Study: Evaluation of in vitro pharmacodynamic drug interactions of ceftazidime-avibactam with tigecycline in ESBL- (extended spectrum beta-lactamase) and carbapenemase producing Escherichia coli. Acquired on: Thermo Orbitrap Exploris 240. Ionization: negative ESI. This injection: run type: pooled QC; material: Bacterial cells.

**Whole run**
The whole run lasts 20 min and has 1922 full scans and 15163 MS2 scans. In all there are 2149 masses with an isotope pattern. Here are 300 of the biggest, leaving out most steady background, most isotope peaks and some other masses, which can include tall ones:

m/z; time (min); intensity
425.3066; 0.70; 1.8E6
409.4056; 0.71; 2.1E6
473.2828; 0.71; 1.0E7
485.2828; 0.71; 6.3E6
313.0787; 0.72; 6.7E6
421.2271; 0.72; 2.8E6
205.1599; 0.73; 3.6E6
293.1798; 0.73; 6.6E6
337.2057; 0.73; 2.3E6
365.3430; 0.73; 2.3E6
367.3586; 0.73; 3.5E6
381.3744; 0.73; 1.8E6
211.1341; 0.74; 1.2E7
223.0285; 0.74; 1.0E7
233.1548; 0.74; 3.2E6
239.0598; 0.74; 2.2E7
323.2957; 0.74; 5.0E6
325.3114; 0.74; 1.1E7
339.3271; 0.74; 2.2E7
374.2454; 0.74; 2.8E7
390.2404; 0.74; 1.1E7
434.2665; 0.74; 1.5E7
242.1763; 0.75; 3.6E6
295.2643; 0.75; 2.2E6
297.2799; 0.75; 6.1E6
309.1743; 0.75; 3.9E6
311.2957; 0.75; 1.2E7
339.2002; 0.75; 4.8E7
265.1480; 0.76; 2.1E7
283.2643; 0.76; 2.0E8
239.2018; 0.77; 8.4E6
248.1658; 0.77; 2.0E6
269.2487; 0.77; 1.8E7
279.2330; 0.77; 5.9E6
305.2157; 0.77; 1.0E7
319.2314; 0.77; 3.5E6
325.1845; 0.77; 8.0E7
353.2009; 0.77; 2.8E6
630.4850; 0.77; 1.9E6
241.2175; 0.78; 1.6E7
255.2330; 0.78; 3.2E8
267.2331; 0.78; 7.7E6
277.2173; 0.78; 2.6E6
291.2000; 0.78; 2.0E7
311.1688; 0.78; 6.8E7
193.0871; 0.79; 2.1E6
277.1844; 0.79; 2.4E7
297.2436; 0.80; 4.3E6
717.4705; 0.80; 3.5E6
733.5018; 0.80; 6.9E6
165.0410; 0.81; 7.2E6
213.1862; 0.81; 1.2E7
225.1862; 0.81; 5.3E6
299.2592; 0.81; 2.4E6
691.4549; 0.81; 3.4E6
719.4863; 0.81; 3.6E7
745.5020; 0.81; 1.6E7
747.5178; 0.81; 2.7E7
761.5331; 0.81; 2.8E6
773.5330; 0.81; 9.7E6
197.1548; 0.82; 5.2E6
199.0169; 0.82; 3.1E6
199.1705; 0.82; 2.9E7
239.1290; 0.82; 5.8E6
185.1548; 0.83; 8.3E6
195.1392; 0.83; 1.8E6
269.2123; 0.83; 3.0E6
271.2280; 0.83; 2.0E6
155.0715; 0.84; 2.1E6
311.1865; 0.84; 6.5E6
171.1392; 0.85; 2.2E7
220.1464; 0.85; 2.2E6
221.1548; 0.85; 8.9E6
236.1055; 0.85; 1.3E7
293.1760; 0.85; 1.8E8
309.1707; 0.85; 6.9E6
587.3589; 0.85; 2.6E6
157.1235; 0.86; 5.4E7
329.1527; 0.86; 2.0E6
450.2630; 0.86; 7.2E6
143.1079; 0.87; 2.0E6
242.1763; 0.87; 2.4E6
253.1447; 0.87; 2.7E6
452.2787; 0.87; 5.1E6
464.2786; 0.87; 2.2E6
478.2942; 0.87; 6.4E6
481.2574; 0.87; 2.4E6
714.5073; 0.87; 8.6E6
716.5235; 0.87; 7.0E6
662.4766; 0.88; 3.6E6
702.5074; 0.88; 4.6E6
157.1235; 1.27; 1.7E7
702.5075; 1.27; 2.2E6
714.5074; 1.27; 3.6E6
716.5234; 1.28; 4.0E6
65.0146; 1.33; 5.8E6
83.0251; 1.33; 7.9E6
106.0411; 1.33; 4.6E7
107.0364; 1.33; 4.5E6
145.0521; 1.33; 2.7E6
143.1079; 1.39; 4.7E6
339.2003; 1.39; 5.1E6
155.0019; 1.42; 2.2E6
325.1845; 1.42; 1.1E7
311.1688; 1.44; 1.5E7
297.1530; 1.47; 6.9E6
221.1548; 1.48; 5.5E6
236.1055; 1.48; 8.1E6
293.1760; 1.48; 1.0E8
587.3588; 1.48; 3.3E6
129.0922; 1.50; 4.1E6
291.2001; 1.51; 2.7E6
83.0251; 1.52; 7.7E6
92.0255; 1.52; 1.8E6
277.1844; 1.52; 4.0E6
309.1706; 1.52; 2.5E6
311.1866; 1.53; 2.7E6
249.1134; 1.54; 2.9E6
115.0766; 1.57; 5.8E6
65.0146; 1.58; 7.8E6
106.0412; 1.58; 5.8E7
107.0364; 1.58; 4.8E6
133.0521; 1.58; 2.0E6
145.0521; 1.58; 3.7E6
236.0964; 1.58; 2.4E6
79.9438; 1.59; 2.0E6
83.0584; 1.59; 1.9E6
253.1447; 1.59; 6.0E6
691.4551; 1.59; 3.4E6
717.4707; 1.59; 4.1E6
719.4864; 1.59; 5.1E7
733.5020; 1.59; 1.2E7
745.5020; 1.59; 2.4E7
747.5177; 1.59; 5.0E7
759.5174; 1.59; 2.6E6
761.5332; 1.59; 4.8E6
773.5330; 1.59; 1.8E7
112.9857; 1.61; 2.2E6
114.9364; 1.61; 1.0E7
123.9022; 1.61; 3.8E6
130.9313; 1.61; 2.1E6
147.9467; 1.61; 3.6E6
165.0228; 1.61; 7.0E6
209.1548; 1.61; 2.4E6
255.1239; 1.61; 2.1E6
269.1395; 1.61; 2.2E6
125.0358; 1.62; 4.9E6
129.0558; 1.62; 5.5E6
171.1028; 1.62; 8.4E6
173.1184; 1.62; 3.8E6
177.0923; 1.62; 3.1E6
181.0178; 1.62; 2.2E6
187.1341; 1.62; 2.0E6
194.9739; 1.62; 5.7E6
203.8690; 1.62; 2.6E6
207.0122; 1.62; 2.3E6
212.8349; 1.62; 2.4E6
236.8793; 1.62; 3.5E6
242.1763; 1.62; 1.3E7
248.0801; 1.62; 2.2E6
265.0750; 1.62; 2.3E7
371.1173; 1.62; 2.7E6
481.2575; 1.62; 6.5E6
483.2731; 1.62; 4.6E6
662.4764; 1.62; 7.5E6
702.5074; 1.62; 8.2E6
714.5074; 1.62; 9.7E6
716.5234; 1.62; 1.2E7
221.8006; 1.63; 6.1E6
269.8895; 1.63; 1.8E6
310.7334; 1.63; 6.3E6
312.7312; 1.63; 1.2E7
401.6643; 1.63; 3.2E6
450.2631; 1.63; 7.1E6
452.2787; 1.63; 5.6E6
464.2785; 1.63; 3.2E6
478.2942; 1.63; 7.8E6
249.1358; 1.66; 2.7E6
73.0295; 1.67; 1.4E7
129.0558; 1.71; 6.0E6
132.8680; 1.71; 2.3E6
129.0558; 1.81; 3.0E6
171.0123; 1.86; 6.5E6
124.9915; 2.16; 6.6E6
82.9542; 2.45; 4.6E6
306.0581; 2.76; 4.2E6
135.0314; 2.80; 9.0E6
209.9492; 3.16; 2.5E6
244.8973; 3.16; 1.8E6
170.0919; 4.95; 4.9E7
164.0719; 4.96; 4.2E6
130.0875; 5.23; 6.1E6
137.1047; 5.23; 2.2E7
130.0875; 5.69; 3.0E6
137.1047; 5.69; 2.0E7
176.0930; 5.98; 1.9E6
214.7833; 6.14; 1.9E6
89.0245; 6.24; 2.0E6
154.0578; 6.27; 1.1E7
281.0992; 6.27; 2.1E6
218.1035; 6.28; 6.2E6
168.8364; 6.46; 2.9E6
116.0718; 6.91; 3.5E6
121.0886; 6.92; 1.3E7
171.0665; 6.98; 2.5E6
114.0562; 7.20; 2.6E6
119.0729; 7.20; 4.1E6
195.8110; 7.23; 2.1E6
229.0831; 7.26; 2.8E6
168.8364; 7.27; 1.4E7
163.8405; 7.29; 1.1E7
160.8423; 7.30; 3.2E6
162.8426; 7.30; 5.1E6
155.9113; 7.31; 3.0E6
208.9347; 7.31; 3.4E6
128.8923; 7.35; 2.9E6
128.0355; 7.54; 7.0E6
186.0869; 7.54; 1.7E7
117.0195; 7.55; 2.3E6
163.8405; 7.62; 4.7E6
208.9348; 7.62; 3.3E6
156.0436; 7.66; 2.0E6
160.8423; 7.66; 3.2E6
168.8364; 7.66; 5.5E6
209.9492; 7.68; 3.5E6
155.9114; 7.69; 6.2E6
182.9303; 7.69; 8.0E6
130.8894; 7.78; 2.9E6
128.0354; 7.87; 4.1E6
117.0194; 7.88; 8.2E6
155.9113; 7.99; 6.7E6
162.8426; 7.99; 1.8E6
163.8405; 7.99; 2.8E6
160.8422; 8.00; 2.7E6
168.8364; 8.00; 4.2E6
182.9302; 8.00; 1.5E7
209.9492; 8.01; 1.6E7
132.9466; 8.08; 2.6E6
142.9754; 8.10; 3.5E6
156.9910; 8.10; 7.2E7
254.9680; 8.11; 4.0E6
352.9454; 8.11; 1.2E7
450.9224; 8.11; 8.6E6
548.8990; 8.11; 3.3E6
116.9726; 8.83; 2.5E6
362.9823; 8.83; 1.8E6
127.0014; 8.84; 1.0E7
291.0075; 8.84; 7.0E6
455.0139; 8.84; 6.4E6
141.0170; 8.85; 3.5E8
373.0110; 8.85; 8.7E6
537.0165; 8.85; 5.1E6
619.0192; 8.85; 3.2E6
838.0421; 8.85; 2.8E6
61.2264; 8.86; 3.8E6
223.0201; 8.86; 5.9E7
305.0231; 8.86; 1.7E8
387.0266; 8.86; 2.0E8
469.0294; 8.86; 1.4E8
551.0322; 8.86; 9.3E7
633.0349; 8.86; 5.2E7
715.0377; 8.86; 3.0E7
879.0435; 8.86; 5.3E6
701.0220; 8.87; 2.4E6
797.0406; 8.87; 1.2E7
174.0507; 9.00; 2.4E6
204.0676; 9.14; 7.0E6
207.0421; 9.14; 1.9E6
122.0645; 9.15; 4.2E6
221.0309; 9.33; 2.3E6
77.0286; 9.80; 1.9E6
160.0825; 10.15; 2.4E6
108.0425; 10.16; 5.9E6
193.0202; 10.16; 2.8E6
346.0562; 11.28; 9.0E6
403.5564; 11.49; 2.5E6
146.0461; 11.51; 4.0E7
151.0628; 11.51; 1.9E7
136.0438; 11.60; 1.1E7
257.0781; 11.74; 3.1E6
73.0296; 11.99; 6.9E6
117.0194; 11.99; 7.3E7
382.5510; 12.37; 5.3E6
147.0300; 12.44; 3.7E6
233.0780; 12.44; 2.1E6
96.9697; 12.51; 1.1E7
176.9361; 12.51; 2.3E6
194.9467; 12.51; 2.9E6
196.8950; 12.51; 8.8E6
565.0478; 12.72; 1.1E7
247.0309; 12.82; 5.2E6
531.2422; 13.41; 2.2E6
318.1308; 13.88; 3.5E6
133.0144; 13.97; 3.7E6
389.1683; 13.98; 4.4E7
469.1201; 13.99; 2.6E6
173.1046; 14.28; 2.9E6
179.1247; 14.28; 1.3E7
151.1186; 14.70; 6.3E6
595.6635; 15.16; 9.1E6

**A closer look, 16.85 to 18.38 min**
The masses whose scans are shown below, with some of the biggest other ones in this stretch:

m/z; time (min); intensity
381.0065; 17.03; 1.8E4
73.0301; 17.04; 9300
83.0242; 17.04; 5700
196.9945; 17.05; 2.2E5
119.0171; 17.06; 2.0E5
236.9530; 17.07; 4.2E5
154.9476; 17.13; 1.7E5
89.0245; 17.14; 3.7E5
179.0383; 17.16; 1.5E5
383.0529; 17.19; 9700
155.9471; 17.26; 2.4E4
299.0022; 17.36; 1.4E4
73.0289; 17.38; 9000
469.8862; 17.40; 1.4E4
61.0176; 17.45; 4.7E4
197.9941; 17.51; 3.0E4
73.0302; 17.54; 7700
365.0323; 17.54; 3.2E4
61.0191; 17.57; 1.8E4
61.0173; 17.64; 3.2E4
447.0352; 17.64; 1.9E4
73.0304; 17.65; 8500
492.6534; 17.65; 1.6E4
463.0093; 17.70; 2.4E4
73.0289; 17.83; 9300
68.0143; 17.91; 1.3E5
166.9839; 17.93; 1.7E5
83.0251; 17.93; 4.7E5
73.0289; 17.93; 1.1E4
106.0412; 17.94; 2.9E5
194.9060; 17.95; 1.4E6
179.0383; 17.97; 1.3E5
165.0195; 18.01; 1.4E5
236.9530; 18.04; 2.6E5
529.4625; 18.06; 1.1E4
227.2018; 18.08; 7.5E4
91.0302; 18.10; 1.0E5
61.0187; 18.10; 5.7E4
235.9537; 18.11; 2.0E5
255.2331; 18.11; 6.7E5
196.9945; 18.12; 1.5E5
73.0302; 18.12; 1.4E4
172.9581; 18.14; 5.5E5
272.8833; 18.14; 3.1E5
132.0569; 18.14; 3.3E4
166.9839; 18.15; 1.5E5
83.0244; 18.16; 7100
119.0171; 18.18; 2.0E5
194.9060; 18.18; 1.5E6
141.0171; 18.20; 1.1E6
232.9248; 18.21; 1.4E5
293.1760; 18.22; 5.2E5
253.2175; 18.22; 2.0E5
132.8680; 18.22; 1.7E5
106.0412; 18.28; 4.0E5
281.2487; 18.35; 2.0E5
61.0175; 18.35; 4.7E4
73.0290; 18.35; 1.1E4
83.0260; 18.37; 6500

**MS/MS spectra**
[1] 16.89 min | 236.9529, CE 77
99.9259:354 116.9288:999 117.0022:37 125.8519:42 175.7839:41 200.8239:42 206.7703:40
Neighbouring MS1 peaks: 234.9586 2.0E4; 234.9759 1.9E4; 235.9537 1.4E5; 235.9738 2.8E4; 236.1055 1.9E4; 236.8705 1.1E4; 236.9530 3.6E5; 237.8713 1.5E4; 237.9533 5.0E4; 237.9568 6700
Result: Reads as inorganic or metal-containing ion. (p = 0.80)

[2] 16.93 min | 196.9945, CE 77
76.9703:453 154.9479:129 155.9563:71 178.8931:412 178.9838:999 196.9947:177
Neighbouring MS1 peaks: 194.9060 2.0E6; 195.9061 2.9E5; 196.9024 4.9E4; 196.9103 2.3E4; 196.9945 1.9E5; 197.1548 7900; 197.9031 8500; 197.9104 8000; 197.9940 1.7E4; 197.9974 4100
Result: Reads as inorganic or metal-containing ion. (p = 0.80)

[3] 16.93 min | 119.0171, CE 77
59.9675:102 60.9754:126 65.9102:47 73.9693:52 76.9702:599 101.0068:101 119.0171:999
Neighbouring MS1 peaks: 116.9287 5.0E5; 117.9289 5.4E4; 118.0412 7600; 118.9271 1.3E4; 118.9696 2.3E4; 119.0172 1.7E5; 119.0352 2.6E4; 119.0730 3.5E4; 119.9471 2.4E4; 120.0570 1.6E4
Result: Best ion formula, uncertain: C4H7O2S-. (p = 0.51).
Assigned peaks: 119.0171 precursor | 101.0068 C4H5OS- loss of H2O | 76.9702 CHO2S- loss of C3H6 | 60.9754 CHOS- loss of C3H6O

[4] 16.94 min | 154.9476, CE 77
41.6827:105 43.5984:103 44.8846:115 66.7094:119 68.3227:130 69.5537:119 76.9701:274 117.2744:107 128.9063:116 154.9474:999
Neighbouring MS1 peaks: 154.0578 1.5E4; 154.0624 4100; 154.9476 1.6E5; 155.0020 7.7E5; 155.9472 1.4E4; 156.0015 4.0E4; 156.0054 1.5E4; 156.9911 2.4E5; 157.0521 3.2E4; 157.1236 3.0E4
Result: Composition C2H3O4S2-; not identified further. A better scan would help confirm this. The spectrum may be mixed.

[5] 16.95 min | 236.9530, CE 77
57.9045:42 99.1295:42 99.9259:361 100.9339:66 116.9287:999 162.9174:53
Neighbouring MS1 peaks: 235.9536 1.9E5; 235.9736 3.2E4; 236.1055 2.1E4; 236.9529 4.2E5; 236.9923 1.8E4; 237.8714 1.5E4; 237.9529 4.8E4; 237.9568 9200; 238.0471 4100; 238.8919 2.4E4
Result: Reads as inorganic or metal-containing ion. A better scan would help confirm this. (p = 0.78)

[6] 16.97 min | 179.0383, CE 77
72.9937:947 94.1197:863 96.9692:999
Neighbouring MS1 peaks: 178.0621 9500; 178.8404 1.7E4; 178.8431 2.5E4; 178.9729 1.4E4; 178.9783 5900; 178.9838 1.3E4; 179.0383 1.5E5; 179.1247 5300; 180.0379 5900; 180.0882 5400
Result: Best ion formula, uncertain: C6H11O4S-.

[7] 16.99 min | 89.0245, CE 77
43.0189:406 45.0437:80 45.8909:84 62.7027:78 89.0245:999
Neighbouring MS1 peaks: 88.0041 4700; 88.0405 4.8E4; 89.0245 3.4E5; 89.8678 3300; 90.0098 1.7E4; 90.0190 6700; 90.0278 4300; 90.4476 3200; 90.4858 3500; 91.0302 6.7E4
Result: Composition C3H5O3-; not identified further. (p = 0.98). Likely class: Hydroxy acids and derivatives. A better scan would help confirm this.
Assigned peaks: 89.0245 precursor | 43.0189 C2H3O- loss of CH2O2

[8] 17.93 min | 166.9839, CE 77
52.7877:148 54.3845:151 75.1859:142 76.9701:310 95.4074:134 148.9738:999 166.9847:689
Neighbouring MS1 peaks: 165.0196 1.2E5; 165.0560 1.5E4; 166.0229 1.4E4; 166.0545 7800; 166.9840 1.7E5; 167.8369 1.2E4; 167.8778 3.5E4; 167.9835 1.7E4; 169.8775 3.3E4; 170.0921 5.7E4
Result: Reads as inorganic or metal-containing ion. (p = 0.80)

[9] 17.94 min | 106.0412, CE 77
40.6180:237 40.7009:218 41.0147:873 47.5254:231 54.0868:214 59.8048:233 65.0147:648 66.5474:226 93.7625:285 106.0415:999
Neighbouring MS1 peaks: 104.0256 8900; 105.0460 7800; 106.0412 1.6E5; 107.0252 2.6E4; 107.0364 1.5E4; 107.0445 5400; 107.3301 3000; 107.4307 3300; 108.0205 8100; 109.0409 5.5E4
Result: Likely formula C5H5N3 ([M-H]-, ion C5H4N3-).

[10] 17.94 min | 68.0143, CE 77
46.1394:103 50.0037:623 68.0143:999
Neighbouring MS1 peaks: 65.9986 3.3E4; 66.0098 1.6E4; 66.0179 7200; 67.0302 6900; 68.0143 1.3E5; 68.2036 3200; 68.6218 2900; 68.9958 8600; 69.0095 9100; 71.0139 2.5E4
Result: Likely formula C3H3NO ([M-H]-, ion C3H2NO-). A better scan would help confirm this. (p = 0.85).
Assigned peaks: 68.0143 precursor | 50.0037 C3N- loss of H2O

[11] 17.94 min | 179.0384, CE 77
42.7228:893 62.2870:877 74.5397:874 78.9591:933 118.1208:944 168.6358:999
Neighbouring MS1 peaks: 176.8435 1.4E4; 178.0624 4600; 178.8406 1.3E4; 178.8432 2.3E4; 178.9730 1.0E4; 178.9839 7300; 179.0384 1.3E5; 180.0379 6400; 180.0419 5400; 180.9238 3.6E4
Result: Best ion formula, uncertain: C6H11O4S-. Another ion of the same compound would help confirm this. Much of the strong signal is not assigned to this ion.

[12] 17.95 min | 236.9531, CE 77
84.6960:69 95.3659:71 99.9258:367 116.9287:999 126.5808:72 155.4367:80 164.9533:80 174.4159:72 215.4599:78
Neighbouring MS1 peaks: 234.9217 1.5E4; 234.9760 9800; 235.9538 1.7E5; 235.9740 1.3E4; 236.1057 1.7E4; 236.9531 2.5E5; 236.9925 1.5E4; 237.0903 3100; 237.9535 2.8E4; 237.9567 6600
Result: Reads as inorganic or metal-containing ion. A better scan would help confirm this. (p = 0.78)

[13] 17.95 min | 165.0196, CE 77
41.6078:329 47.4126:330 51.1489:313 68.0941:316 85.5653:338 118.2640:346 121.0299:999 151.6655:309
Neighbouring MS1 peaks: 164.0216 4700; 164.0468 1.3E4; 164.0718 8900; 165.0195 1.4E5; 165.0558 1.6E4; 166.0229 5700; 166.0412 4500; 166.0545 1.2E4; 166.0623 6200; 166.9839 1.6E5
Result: Likely formula C8H6O4 ([M-H]-, ion C8H5O4-). Much of the strong signal is not assigned to this ion.

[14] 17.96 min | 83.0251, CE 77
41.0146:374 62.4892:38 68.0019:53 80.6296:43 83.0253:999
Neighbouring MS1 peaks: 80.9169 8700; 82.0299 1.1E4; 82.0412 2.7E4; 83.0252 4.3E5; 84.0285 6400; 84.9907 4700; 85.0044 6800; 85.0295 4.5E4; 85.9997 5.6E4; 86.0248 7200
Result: Likely formula C3H4N2O ([M-H]-, ion C3H3N2O-). (p = 0.99).
Assigned peaks: 83.0253 precursor | 68.0019 C2N2O-•
Structure candidates for C3H4N2O [M-H]-, most likely first: N-cyanoacetamide, CC(=O)NC#N: 39% | not listed: 61%

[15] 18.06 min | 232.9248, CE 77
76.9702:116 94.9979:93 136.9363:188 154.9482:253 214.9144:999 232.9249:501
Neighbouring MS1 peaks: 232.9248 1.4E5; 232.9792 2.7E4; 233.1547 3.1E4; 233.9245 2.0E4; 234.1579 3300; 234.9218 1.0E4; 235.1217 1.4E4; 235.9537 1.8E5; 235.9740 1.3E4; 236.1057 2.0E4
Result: Reads as inorganic or metal-containing ion. (p = 0.80)

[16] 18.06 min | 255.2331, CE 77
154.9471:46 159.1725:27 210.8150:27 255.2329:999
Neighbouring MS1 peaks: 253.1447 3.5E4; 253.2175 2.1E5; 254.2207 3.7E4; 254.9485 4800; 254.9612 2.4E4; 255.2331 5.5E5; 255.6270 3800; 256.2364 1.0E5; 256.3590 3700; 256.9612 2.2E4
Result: Composition C16H31O2-; not identified further.

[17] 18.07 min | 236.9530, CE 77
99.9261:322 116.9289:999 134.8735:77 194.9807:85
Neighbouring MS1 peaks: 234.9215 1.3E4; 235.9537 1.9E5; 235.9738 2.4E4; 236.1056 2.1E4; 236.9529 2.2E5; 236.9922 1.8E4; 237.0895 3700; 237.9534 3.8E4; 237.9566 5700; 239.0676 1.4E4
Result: Reads as inorganic or metal-containing ion. A better scan would help confirm this. (p = 0.78)

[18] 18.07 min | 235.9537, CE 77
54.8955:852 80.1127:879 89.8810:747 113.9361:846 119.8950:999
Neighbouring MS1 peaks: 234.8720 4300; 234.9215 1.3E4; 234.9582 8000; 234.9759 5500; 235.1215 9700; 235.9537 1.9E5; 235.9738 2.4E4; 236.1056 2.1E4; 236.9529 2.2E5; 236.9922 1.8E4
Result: Reads as inorganic or metal-containing ion. (p = 0.65)

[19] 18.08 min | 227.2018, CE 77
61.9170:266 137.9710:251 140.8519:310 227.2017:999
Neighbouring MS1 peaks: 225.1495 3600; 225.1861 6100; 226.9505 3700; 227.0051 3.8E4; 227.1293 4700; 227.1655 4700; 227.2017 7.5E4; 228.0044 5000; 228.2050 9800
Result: Composition C14H27O2-; not identified further.

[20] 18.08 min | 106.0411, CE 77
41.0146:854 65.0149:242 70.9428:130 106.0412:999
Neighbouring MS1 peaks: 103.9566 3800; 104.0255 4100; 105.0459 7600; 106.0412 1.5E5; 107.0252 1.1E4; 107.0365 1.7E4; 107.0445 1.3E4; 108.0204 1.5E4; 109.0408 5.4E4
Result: Likely formula C5H5N3 ([M-H]-, ion C5H4N3-). (p = 0.90).
Assigned peaks: 106.0412 precursor | 65.0149 C3HN2- loss of C2H3N

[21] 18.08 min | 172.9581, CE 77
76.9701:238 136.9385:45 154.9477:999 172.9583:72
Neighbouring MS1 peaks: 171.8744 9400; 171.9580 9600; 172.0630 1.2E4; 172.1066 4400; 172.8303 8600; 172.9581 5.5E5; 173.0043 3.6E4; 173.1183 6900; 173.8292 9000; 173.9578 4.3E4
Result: Best ion formula, uncertain: C2H5O5S2-. A better scan would help confirm this. (p = 0.70).
Assigned peaks: 172.9583 precursor | 154.9477 C2H3O4S2- loss of H2O | 76.9701 CHO2S- loss of CH4O3S

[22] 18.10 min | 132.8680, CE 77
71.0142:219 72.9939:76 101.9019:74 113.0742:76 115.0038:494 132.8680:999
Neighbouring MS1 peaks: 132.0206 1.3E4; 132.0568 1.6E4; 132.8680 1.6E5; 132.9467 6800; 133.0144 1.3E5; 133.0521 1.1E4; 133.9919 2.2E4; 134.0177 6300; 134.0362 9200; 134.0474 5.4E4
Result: No formula scored well. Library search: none.

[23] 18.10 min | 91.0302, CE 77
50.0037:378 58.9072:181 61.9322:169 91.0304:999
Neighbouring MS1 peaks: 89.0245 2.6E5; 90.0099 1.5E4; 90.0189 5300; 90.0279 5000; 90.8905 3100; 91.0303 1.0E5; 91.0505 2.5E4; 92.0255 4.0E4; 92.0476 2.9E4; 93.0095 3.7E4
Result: Likely formula C5H4N2 ([M-H]-, ion C5H3N2-). (p = 0.74).
Assigned peaks: 91.0304 precursor | 50.0037 C3N- loss of C2H3N
Structure candidates for C5H4N2 [M-H]-, most likely first: Pyrrole-2-carbonitrile, N#Cc1ccc[nH]1: 37% | 1H-pyrrole-3-carbonitrile, N#Cc1cc[nH]c1: 5% | not listed: 58%

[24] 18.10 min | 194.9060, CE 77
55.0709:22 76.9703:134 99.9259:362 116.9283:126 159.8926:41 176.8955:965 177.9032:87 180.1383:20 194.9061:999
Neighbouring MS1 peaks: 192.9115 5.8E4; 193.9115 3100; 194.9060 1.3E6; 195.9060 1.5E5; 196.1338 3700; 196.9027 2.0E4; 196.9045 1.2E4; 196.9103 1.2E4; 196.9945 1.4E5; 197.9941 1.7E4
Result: Reads as inorganic or metal-containing ion. (p = 0.80)

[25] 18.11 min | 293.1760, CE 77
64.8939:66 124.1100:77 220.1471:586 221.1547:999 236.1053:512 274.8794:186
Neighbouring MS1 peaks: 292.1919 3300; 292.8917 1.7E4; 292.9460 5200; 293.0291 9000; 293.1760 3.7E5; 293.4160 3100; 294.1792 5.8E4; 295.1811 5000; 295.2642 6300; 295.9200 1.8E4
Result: Candidate ion formulas, none certain: C17H25O4- 0.90. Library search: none.

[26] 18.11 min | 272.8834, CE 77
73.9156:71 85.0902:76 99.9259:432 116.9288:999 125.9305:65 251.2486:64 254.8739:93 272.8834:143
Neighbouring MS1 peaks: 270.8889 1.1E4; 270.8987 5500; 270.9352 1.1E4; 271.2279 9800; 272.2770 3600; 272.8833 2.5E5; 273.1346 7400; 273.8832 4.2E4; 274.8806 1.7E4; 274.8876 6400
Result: Reads as inorganic or metal-containing ion. A better scan would help confirm this. (p = 0.78)

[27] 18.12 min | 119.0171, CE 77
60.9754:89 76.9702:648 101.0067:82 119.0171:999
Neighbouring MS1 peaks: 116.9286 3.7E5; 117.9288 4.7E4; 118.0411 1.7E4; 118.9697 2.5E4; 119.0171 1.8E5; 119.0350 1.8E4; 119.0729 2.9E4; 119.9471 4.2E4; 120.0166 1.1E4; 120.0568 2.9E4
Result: Best ion formula, uncertain: C4H7O2S-. (p = 0.51).
Assigned peaks: 119.0171 precursor | 101.0067 C4H5OS- loss of H2O | 76.9702 CHO2S- loss of C3H6 | 60.9754 CHOS- loss of C3H6O

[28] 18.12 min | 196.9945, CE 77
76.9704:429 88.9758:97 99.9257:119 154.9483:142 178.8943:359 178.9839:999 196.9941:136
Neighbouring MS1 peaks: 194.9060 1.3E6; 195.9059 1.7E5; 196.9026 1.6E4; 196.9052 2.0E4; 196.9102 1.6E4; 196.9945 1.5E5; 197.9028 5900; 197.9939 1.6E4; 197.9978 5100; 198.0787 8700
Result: Reads as inorganic or metal-containing ion. (p = 0.80)

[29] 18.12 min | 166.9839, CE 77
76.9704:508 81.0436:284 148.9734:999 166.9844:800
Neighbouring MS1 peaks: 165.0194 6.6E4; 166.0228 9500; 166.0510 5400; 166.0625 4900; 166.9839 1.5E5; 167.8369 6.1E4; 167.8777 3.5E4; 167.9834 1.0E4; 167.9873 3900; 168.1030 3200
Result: Best ion formula, uncertain: C4H7O3S2-. A better scan would help confirm this. (p = 0.76).
Assigned peaks: 166.9844 precursor | 148.9734 C4H5O2S2- loss of H2O | 76.9704 CHO2S- loss of C3H6OS

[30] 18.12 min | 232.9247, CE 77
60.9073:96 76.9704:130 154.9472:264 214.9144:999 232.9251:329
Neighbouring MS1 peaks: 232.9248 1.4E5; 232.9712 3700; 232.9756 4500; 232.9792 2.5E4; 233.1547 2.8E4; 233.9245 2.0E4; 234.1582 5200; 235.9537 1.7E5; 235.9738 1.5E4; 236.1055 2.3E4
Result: Reads as inorganic or metal-containing ion. (p = 0.80)

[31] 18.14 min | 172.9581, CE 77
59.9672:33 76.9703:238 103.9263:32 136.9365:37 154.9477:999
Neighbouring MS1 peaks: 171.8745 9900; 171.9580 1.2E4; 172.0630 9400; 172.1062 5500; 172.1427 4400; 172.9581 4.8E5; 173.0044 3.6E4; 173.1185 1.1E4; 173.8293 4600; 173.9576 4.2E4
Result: Best ion formula, uncertain: C2H5O5S2-. A better scan would help confirm this. (p = 0.77).
Assigned peaks: 154.9477 C2H3O4S2- loss of H2O | 76.9703 CHO2S- loss of CH4O3S

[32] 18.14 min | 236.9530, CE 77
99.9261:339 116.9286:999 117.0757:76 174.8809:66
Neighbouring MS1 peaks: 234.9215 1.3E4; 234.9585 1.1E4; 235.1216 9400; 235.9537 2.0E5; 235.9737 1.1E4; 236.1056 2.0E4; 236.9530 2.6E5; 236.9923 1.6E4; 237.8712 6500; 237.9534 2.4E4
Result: Reads as inorganic or metal-containing ion. (p = 0.65)

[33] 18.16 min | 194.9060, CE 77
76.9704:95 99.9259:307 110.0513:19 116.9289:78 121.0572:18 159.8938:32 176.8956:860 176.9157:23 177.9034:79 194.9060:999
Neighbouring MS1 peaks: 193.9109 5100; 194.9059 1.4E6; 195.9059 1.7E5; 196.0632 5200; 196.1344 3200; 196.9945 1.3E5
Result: Reads as inorganic or metal-containing ion. (p = 0.80)

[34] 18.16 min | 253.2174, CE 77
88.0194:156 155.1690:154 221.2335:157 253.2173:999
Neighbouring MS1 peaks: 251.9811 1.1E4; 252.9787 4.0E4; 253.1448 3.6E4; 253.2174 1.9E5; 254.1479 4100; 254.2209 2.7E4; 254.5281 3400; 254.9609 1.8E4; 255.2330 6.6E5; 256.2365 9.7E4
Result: Composition C16H29O2-; not identified further.

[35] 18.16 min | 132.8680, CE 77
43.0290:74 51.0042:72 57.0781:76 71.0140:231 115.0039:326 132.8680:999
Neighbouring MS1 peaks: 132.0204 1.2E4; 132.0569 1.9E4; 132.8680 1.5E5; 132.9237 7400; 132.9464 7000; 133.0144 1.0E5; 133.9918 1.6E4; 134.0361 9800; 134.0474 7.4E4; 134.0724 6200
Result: No formula scored well. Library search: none.

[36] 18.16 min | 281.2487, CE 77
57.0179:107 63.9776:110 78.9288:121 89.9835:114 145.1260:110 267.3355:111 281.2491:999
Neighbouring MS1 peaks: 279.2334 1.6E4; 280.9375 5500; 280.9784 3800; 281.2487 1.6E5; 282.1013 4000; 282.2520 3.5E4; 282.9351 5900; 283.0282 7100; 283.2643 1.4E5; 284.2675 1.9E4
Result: Best ion formula, uncertain: C18H33O2-.

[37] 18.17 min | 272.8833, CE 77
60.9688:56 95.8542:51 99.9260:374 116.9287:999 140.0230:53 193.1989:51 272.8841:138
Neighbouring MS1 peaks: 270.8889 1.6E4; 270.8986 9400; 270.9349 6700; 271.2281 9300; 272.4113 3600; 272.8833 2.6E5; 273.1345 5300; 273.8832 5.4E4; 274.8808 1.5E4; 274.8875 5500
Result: Reads as inorganic or metal-containing ion. (p = 0.65)

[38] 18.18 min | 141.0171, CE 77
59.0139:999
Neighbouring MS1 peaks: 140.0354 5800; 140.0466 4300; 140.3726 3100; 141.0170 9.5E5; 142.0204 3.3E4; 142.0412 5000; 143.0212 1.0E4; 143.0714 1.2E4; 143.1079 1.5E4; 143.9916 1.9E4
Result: Best ion formula, uncertain: C4H6NaO4-. Another ion of the same compound would help confirm this. (p = 0.79).
Assigned peaks: 59.0139 C2H3O2- loss of C2H3NaO2

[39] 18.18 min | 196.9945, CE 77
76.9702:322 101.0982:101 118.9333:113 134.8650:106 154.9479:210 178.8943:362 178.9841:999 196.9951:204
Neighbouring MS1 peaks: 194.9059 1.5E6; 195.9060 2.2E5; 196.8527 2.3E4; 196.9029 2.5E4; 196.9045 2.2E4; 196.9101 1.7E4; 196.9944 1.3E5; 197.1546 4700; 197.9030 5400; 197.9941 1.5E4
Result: Reads as inorganic or metal-containing ion. (p = 0.80)

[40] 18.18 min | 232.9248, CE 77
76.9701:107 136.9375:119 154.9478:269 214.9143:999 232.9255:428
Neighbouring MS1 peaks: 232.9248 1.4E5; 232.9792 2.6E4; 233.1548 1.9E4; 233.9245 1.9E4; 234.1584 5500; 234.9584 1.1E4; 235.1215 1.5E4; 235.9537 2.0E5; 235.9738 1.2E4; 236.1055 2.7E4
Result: Reads as inorganic or metal-containing ion. (p = 0.80)

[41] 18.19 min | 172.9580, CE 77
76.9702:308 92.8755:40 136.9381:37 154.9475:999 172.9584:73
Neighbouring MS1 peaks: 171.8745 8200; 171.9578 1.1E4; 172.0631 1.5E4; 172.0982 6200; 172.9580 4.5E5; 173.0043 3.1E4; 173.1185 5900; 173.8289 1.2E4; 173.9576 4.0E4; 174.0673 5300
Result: Best ion formula, uncertain: C2H5O5S2-. A better scan would help confirm this. (p = 0.77).
Assigned peaks: 172.9584 precursor | 154.9475 C2H3O4S2- loss of H2O | 76.9702 CHO2S- loss of CH4O3S

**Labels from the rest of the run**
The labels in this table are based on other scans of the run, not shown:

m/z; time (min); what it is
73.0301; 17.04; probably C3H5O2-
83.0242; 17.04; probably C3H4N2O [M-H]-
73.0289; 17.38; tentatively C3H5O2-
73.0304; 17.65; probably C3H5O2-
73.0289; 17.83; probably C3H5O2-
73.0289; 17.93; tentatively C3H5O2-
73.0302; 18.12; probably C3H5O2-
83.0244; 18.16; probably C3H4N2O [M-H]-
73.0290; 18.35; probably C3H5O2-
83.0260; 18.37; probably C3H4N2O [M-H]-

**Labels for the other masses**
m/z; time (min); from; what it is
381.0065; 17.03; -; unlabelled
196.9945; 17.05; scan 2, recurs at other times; probably an inorganic or metal-containing ion (perhaps background, or a peak's tail)
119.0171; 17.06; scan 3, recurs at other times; tentatively C4H7O2S- (perhaps background, or a peak's tail)
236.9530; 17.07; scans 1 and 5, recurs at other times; probably an inorganic or metal-containing ion (perhaps background, or a peak's tail)
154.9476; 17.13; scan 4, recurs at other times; probably C2H3O4S2- (the spectrum may be mixed) (perhaps background, or a peak's tail)
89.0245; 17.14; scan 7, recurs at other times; probably C3H5O3- (perhaps background, or a peak's tail)
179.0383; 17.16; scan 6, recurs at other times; tentatively C6H11O4S- (perhaps background, or a peak's tail)
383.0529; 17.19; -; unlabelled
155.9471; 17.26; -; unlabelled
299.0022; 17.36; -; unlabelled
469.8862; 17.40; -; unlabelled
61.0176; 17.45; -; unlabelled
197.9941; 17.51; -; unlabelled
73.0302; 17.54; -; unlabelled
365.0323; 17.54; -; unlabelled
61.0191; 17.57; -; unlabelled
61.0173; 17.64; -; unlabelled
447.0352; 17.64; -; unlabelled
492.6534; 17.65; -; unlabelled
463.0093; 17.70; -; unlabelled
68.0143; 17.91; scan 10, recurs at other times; probably C3H3NO [M-H]- (perhaps background, or a peak's tail)
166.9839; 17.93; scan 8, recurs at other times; probably an inorganic or metal-containing ion (perhaps background, or a peak's tail)
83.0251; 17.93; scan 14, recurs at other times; probably C3H4N2O [M-H]- (perhaps background, or a peak's tail)
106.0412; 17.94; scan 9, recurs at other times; probably C5H5N3 [M-H]- (perhaps background, or a peak's tail)
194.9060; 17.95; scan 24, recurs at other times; probably an inorganic or metal-containing ion (perhaps background, or a peak's tail)
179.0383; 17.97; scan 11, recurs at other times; tentatively C6H11O4S- (the spectrum may be mixed) (perhaps background, or a peak's tail)
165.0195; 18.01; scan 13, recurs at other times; probably C8H6O4 [M-H]- (the spectrum may be mixed) (perhaps background, or a peak's tail)
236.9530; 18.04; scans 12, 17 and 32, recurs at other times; probably an inorganic or metal-containing ion (perhaps background, or a peak's tail)
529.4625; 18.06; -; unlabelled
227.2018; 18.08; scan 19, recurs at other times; probably C14H27O2- (perhaps background, or a peak's tail)
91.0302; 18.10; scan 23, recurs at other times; probably C5H4N2 [M-H]- (perhaps background, or a peak's tail)
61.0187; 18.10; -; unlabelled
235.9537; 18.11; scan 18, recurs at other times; probably an inorganic or metal-containing ion (perhaps background, or a peak's tail)
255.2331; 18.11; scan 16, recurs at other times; probably C16H31O2- (perhaps background, or a peak's tail)
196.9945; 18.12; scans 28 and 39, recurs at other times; probably an inorganic or metal-containing ion (perhaps background, or a peak's tail)
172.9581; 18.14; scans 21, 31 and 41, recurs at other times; tentatively C2H5O5S2- (perhaps background, or a peak's tail)
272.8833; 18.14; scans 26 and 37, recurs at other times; probably an inorganic or metal-containing ion (perhaps background, or a peak's tail)
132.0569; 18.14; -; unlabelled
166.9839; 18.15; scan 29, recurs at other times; tentatively C4H7O3S2- (perhaps background, or a peak's tail)
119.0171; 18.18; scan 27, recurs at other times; tentatively C4H7O2S- (perhaps background, or a peak's tail)
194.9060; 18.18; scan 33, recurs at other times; probably an inorganic or metal-containing ion (perhaps background, or a peak's tail)
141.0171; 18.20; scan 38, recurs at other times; tentatively C4H6NaO4- (perhaps background, or a peak's tail)
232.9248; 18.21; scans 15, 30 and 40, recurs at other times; probably an inorganic or metal-containing ion (perhaps background, or a peak's tail)
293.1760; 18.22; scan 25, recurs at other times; unlabelled (perhaps background, or a peak's tail)
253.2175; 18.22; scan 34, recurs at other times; probably C16H29O2- (perhaps background, or a peak's tail)
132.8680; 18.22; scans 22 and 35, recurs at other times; unlabelled (perhaps background, or a peak's tail)
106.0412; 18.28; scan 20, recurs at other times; probably C5H5N3 [M-H]- (perhaps background, or a peak's tail)
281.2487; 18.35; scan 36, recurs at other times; tentatively C18H33O2- (perhaps background, or a peak's tail)
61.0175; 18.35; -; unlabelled